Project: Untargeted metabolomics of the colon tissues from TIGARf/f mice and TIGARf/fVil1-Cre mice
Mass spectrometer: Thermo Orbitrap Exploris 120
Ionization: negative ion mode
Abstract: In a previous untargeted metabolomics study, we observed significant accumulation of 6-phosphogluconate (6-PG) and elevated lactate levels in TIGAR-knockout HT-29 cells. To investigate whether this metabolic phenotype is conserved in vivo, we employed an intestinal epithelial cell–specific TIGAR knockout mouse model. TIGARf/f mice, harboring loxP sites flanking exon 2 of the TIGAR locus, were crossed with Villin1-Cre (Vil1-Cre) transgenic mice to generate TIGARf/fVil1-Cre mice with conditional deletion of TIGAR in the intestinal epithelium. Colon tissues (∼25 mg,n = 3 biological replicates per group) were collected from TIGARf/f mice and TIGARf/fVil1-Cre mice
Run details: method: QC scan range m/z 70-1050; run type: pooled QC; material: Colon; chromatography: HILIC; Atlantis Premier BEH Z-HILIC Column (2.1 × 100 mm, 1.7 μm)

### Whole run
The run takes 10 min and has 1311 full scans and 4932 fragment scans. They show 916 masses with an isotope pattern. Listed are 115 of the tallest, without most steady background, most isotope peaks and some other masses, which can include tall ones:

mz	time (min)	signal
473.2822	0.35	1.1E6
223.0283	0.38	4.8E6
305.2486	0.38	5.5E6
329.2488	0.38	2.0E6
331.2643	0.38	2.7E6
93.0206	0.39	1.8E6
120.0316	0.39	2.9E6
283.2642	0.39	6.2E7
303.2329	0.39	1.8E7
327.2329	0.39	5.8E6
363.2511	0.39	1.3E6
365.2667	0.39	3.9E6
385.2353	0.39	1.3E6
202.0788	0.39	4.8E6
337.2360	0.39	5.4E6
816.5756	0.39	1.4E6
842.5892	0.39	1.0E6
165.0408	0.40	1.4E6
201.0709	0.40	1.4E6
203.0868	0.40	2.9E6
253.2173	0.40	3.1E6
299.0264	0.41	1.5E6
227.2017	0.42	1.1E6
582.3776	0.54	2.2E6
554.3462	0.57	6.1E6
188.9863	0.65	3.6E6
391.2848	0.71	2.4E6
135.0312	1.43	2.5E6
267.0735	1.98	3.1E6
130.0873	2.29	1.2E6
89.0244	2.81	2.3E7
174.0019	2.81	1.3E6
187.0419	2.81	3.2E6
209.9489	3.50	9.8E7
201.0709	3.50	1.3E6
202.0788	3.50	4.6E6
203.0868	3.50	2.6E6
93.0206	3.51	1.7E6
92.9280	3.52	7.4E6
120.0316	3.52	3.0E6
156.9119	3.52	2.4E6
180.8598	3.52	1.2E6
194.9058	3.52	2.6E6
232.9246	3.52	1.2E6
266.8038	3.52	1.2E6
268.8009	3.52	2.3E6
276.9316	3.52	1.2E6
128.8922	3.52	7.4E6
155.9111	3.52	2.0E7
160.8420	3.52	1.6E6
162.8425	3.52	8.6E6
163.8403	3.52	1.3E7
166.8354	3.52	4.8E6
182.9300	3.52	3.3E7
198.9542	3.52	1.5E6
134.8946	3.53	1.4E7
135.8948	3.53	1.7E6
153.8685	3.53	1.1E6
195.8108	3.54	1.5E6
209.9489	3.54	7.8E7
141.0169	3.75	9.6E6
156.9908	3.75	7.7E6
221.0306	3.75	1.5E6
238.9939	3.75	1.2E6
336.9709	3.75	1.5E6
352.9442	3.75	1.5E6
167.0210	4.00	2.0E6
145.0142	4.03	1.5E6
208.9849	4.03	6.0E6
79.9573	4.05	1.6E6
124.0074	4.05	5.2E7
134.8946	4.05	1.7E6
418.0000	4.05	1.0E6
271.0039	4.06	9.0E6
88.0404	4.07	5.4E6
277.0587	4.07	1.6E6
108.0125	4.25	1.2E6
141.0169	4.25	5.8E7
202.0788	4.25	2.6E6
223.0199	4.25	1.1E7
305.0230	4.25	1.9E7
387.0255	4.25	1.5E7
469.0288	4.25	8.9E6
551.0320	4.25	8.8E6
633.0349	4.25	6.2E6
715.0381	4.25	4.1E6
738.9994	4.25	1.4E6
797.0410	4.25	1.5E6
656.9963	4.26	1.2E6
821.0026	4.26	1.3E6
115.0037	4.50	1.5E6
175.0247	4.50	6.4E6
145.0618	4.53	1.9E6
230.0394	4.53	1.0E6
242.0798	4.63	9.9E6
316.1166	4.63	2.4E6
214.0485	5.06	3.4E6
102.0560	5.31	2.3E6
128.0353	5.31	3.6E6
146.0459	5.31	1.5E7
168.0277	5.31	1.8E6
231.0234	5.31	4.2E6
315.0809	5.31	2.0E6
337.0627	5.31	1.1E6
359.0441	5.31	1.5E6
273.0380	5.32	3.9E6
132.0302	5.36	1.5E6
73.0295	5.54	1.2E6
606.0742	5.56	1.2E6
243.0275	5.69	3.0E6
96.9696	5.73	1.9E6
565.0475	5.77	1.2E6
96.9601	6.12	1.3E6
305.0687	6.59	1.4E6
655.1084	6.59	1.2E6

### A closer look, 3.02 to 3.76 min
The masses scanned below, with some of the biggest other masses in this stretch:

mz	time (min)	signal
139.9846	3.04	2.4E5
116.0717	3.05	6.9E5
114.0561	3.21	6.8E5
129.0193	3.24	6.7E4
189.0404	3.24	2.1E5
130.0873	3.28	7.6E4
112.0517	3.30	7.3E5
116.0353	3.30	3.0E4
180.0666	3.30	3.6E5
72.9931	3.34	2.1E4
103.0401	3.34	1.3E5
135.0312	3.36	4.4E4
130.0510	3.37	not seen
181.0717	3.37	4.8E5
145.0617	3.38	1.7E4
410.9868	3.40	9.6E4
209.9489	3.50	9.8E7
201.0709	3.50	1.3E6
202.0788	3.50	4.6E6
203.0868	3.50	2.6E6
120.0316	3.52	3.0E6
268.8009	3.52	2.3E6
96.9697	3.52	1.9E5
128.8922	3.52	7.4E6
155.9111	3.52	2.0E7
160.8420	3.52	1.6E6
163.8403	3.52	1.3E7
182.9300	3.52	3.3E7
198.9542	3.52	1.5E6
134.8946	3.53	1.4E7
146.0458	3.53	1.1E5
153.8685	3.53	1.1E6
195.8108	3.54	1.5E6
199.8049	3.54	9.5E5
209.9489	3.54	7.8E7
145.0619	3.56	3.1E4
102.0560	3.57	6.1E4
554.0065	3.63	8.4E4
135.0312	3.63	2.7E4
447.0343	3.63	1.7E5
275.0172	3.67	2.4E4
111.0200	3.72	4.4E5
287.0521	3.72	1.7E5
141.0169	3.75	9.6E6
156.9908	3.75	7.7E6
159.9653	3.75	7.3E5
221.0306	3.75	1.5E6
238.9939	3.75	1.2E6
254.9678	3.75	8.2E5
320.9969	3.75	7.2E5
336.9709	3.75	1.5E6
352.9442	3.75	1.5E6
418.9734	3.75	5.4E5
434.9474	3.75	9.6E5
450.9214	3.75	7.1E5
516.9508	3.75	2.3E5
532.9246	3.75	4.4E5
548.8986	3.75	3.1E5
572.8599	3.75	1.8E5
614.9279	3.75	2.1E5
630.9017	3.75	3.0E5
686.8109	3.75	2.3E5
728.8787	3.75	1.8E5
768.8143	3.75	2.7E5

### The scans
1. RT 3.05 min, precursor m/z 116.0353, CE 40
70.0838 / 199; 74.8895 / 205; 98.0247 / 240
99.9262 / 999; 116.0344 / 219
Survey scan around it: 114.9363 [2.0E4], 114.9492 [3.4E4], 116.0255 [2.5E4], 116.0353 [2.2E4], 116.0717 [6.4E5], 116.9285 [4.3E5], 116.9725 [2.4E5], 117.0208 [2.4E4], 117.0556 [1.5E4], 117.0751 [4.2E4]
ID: Best ion formula, uncertain: C4H6NO3-. The spectrum may be mixed.

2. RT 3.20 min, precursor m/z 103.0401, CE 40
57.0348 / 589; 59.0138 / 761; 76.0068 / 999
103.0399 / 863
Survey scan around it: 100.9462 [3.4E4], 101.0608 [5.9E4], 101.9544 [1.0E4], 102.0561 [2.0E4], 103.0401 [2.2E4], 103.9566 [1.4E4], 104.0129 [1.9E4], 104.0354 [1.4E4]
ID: Composition C4H7O3-; not identified further. Estimated probability 1.00.
Peak formulas, by exact mass:
- 103.0399 C4H7O3- precursor
- 59.0138 C2H3O2- loss of C2H4O
- 57.0348 C3H5O- loss of CH2O2

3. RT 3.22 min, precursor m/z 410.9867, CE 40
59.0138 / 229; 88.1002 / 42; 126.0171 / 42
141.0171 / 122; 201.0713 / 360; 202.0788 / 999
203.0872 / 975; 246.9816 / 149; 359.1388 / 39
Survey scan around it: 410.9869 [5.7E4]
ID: Small ions: 59.0138 C2H3O2-. Candidate ion formulas, none certain: C18H13Cl2O5S-, score 0.13.

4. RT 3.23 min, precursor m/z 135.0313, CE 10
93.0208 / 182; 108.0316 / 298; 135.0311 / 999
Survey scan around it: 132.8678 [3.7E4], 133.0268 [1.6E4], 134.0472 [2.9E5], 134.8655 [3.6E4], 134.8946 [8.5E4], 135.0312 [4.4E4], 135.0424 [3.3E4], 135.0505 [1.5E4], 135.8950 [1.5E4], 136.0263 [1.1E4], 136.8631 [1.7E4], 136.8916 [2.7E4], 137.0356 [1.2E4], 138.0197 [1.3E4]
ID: Best ion formula, uncertain: C5H3N4O-. The spectrum may be mixed.

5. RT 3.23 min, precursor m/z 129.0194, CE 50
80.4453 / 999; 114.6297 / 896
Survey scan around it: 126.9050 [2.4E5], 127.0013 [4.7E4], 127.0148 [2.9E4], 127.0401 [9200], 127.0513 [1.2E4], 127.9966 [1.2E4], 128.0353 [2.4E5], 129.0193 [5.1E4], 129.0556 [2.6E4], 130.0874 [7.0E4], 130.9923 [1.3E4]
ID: Best ion formula, uncertain: C5H5O4-. A better scan would help confirm this. Some main peaks are unassigned, so the spectrum may be mixed.

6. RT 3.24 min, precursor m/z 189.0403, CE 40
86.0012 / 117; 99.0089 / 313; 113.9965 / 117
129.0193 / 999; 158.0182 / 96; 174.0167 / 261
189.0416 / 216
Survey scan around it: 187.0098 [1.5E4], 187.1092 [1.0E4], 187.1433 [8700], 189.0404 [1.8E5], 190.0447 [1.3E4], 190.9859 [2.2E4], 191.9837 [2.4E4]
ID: Composition C7H9O6-; not identified further. Estimated probability 1.00.
Peak formulas, by exact mass:
- 189.0416 C7H9O6- precursor
- 174.0167 C6H6O6-•
- 129.0193 C5H5O4- loss of C2H4O2
- 113.9965 C4H2O4-•
- 99.0089 C4H3O3- loss of C3H6O3

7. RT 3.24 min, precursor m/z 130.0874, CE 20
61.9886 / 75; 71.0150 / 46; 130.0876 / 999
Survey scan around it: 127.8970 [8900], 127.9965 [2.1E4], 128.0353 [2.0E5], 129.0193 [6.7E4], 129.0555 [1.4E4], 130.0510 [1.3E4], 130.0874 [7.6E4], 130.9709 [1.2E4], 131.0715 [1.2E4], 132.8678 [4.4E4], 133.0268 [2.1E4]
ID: Best ion formula, uncertain: C6H12NO2-. A better scan would help confirm this.

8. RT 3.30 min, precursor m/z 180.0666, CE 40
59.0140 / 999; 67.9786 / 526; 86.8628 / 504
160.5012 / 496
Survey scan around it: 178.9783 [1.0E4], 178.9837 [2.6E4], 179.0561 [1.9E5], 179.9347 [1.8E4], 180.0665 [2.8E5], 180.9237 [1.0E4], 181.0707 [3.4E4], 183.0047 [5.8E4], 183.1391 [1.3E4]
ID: C9H10NO3-; most likely C9H11NO3 as [M-H]-. No structure assigned. Some main peaks are unassigned, so the spectrum may be mixed.

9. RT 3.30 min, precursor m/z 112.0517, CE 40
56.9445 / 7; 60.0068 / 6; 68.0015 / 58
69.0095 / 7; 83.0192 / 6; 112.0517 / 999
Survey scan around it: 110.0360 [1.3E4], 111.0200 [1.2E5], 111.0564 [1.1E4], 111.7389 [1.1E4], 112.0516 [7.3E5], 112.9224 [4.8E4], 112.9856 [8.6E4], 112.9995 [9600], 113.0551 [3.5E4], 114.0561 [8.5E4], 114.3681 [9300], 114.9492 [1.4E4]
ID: C4H6N3O-; most likely C4H7N3O as [M-H]-. No structure assigned. Estimated probability 0.94.
Peak formulas, by exact mass:
- 112.0517 C4H6N3O- precursor
- 69.0095 C2HN2O- loss of C2H5N
- 68.0015 C2N2O-•

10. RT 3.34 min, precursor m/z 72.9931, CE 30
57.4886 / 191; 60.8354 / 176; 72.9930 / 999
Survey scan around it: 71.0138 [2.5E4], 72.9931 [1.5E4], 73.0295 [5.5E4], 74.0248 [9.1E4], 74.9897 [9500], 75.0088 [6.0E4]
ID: Composition C2HO3-; not identified further. Another ion of the same compound would help confirm this. The spectrum may be mixed.

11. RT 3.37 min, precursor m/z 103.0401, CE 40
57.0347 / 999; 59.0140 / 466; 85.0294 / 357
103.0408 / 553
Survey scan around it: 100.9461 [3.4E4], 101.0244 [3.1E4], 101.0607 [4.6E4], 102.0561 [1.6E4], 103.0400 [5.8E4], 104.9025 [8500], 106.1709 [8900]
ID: Composition C4H7O3-; not identified further. Estimated probability 1.00.
Peak formulas, by exact mass:
- 103.0408 C4H7O3- precursor
- 85.0294 C4H5O2- loss of H2O
- 59.0140 C2H3O2- loss of C2H4O
- 57.0347 C3H5O- loss of CH2O2

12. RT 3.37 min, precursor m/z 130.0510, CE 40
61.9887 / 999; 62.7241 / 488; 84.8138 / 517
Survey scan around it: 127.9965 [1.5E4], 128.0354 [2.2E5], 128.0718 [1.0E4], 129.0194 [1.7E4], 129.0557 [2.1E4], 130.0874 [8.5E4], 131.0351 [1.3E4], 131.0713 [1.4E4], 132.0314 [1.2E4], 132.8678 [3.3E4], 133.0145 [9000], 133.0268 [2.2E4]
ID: Composition C5H8NO3-; not identified further. A better scan would help confirm this.

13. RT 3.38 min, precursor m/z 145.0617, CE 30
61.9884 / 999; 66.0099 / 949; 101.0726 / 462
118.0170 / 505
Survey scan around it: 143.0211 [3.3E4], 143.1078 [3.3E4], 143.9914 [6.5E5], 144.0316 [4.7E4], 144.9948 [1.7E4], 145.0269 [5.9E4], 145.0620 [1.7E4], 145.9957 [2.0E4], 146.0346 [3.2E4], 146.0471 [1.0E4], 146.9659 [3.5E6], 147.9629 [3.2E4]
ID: Composition C5H9N2O3-; not identified further. Estimated probability 0.99.
Peak formulas, by exact mass:
- 101.0726 C4H9N2O- loss of CO2

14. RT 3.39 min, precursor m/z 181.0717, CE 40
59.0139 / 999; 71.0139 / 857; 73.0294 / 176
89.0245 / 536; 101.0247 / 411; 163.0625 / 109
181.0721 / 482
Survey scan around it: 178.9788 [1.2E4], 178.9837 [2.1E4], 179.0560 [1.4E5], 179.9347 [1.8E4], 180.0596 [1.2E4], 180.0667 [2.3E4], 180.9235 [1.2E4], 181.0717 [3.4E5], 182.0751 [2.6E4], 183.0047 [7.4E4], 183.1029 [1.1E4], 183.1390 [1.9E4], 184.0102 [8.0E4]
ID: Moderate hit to Mannitol, OCC(O)C(O)C(O)C(O)CO; C6H14O6 as [M-H]-. The formula is firmer than the structure. Regioisomers cannot be ruled out by MS2.
Peak formulas, by exact mass:
- 181.0721 C6H13O6- precursor
- 101.0247 C4H5O3-
- 89.0245 C3H5O3- loss of C3H8O3
- 73.0294 C3H5O2-
- 71.0139 C3H3O2-
- 59.0139 C2H3O2-

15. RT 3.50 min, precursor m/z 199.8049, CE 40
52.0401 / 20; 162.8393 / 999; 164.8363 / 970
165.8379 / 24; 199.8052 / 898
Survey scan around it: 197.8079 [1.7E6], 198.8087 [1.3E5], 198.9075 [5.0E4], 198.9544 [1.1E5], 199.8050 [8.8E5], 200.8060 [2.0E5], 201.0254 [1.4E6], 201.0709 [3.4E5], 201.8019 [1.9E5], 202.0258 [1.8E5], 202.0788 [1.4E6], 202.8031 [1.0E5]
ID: Reads as inorganic or metal-containing ion. Estimated probability 0.65.

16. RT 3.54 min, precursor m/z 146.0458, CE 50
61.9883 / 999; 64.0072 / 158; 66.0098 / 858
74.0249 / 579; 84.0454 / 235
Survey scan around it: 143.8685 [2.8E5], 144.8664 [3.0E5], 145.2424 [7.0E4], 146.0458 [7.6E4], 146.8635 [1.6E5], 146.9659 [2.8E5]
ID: Composition C5H8NO4-; not identified further. Estimated probability 1.00.
Peak formulas, by exact mass:
- 84.0454 C4H6NO- loss of CH2O3
- 74.0249 C2H4NO2- loss of C3H4O2

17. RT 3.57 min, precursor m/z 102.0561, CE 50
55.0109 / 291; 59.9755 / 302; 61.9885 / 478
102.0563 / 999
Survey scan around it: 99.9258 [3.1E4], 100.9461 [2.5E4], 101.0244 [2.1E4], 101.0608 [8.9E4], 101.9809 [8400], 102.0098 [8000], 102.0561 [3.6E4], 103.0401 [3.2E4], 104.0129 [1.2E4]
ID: Best ion formula, uncertain: C4H8NO2-. Some main peaks are unassigned, so the spectrum may be mixed.

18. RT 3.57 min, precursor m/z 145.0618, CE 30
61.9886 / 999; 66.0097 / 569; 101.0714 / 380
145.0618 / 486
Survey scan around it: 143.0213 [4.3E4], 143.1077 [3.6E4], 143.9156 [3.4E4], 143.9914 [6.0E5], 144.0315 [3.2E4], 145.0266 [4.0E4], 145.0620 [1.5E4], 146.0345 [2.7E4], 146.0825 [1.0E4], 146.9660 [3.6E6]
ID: Composition C5H9N2O3-; not identified further. Estimated probability 0.96.
Peak formulas, by exact mass:
- 145.0618 C5H9N2O3- precursor
- 101.0714 C4H9N2O- loss of CO2

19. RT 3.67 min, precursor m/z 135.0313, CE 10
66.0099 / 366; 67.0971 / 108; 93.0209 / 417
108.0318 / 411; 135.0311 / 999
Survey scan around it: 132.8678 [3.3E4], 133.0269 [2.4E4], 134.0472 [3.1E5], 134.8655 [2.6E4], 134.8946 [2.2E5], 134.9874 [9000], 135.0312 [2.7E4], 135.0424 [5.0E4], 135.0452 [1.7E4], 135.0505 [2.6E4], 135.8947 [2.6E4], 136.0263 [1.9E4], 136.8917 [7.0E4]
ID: Composition C5H3N4O-; not identified further. Estimated probability 1.00.

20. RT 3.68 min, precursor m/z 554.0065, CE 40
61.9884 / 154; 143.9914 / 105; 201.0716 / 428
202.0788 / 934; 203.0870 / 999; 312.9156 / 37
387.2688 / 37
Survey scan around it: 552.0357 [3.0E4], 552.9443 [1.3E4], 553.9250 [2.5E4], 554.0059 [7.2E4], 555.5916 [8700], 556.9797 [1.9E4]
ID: Candidate ion formulas, none certain: C20H12NO18-, score 0.52; C21H16NO13S2-, score 0.09; C12H18N3O18P2-, score 0.09.

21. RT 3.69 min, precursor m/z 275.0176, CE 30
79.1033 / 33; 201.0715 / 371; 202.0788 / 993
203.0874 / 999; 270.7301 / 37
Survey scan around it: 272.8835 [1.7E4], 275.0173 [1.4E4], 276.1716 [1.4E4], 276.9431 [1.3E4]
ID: Composition C6H12O10P-; not identified further. Some main peaks are unassigned, so the spectrum may be mixed.

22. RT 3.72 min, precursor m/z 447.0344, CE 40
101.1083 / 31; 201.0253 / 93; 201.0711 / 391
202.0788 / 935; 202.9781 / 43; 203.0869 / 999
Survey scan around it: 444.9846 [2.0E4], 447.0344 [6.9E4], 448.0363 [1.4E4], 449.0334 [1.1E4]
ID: Candidate ion formulas, none certain: C21H17Cl2N2O3S-, score 0.11.

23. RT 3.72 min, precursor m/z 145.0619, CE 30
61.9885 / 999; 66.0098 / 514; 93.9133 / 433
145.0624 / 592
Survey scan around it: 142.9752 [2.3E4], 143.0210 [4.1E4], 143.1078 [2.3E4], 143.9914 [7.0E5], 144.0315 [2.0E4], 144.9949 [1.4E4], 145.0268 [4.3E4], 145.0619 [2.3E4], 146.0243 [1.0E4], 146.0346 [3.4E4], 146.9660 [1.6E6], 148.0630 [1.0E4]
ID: Composition C5H9N2O3-; not identified further. Estimated probability 1.00.

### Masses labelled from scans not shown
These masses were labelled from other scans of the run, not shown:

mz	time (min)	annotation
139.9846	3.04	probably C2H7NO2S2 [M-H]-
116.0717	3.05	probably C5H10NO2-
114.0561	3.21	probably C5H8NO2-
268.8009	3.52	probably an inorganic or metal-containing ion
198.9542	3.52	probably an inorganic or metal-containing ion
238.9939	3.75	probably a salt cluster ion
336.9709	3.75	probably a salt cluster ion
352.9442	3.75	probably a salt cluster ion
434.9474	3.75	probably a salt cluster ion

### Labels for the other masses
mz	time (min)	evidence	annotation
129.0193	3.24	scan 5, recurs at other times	tentatively C5H5O4- (the spectrum may be mixed) (perhaps background, or a peak's tail)
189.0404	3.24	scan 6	C7H9O6-
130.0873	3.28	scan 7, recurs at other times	tentatively C6H12NO2- (perhaps background, or a peak's tail)
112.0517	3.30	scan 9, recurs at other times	probably C4H7N3O [M-H]- (perhaps background, or a peak's tail)
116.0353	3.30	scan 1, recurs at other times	tentatively C4H6NO3- (the spectrum may be mixed) (perhaps background, or a peak's tail)
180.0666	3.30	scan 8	probably C9H11NO3 [M-H]- (the spectrum may be mixed)
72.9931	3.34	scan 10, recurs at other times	probably C2HO3- (the spectrum may be mixed) (perhaps background, or a peak's tail)
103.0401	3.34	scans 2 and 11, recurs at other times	C4H7O3- (perhaps background, or a peak's tail)
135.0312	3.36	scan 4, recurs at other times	tentatively C5H3N4O- (the spectrum may be mixed) (perhaps background, or a peak's tail)
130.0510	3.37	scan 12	probably C5H8NO3- (not in the survey scan, so doubtful)
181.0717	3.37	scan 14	tentatively Mannitol or an isomer, C6H14O6 [M-H]-
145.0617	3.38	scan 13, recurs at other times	C5H9N2O3- (perhaps background, or a peak's tail)
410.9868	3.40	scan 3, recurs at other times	no label (perhaps background, or a peak's tail)
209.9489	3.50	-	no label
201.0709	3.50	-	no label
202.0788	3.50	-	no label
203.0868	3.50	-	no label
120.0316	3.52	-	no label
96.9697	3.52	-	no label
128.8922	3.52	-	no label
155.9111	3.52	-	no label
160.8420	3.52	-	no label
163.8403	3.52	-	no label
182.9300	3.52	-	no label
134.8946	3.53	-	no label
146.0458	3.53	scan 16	C5H8NO4-
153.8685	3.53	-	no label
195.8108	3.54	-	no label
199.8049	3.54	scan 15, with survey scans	probably an isotope peak of 197.8079
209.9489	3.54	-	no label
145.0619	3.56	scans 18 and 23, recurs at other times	C5H9N2O3- (perhaps background, or a peak's tail)
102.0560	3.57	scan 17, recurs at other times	tentatively C4H8NO2- (the spectrum may be mixed) (perhaps background, or a peak's tail)
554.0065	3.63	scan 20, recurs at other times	no label (perhaps background, or a peak's tail)
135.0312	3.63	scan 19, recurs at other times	C5H3N4O- (perhaps background, or a peak's tail)
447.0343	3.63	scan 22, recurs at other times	no label (perhaps background, or a peak's tail)
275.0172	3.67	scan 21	probably C6H12O10P- (the spectrum may be mixed)
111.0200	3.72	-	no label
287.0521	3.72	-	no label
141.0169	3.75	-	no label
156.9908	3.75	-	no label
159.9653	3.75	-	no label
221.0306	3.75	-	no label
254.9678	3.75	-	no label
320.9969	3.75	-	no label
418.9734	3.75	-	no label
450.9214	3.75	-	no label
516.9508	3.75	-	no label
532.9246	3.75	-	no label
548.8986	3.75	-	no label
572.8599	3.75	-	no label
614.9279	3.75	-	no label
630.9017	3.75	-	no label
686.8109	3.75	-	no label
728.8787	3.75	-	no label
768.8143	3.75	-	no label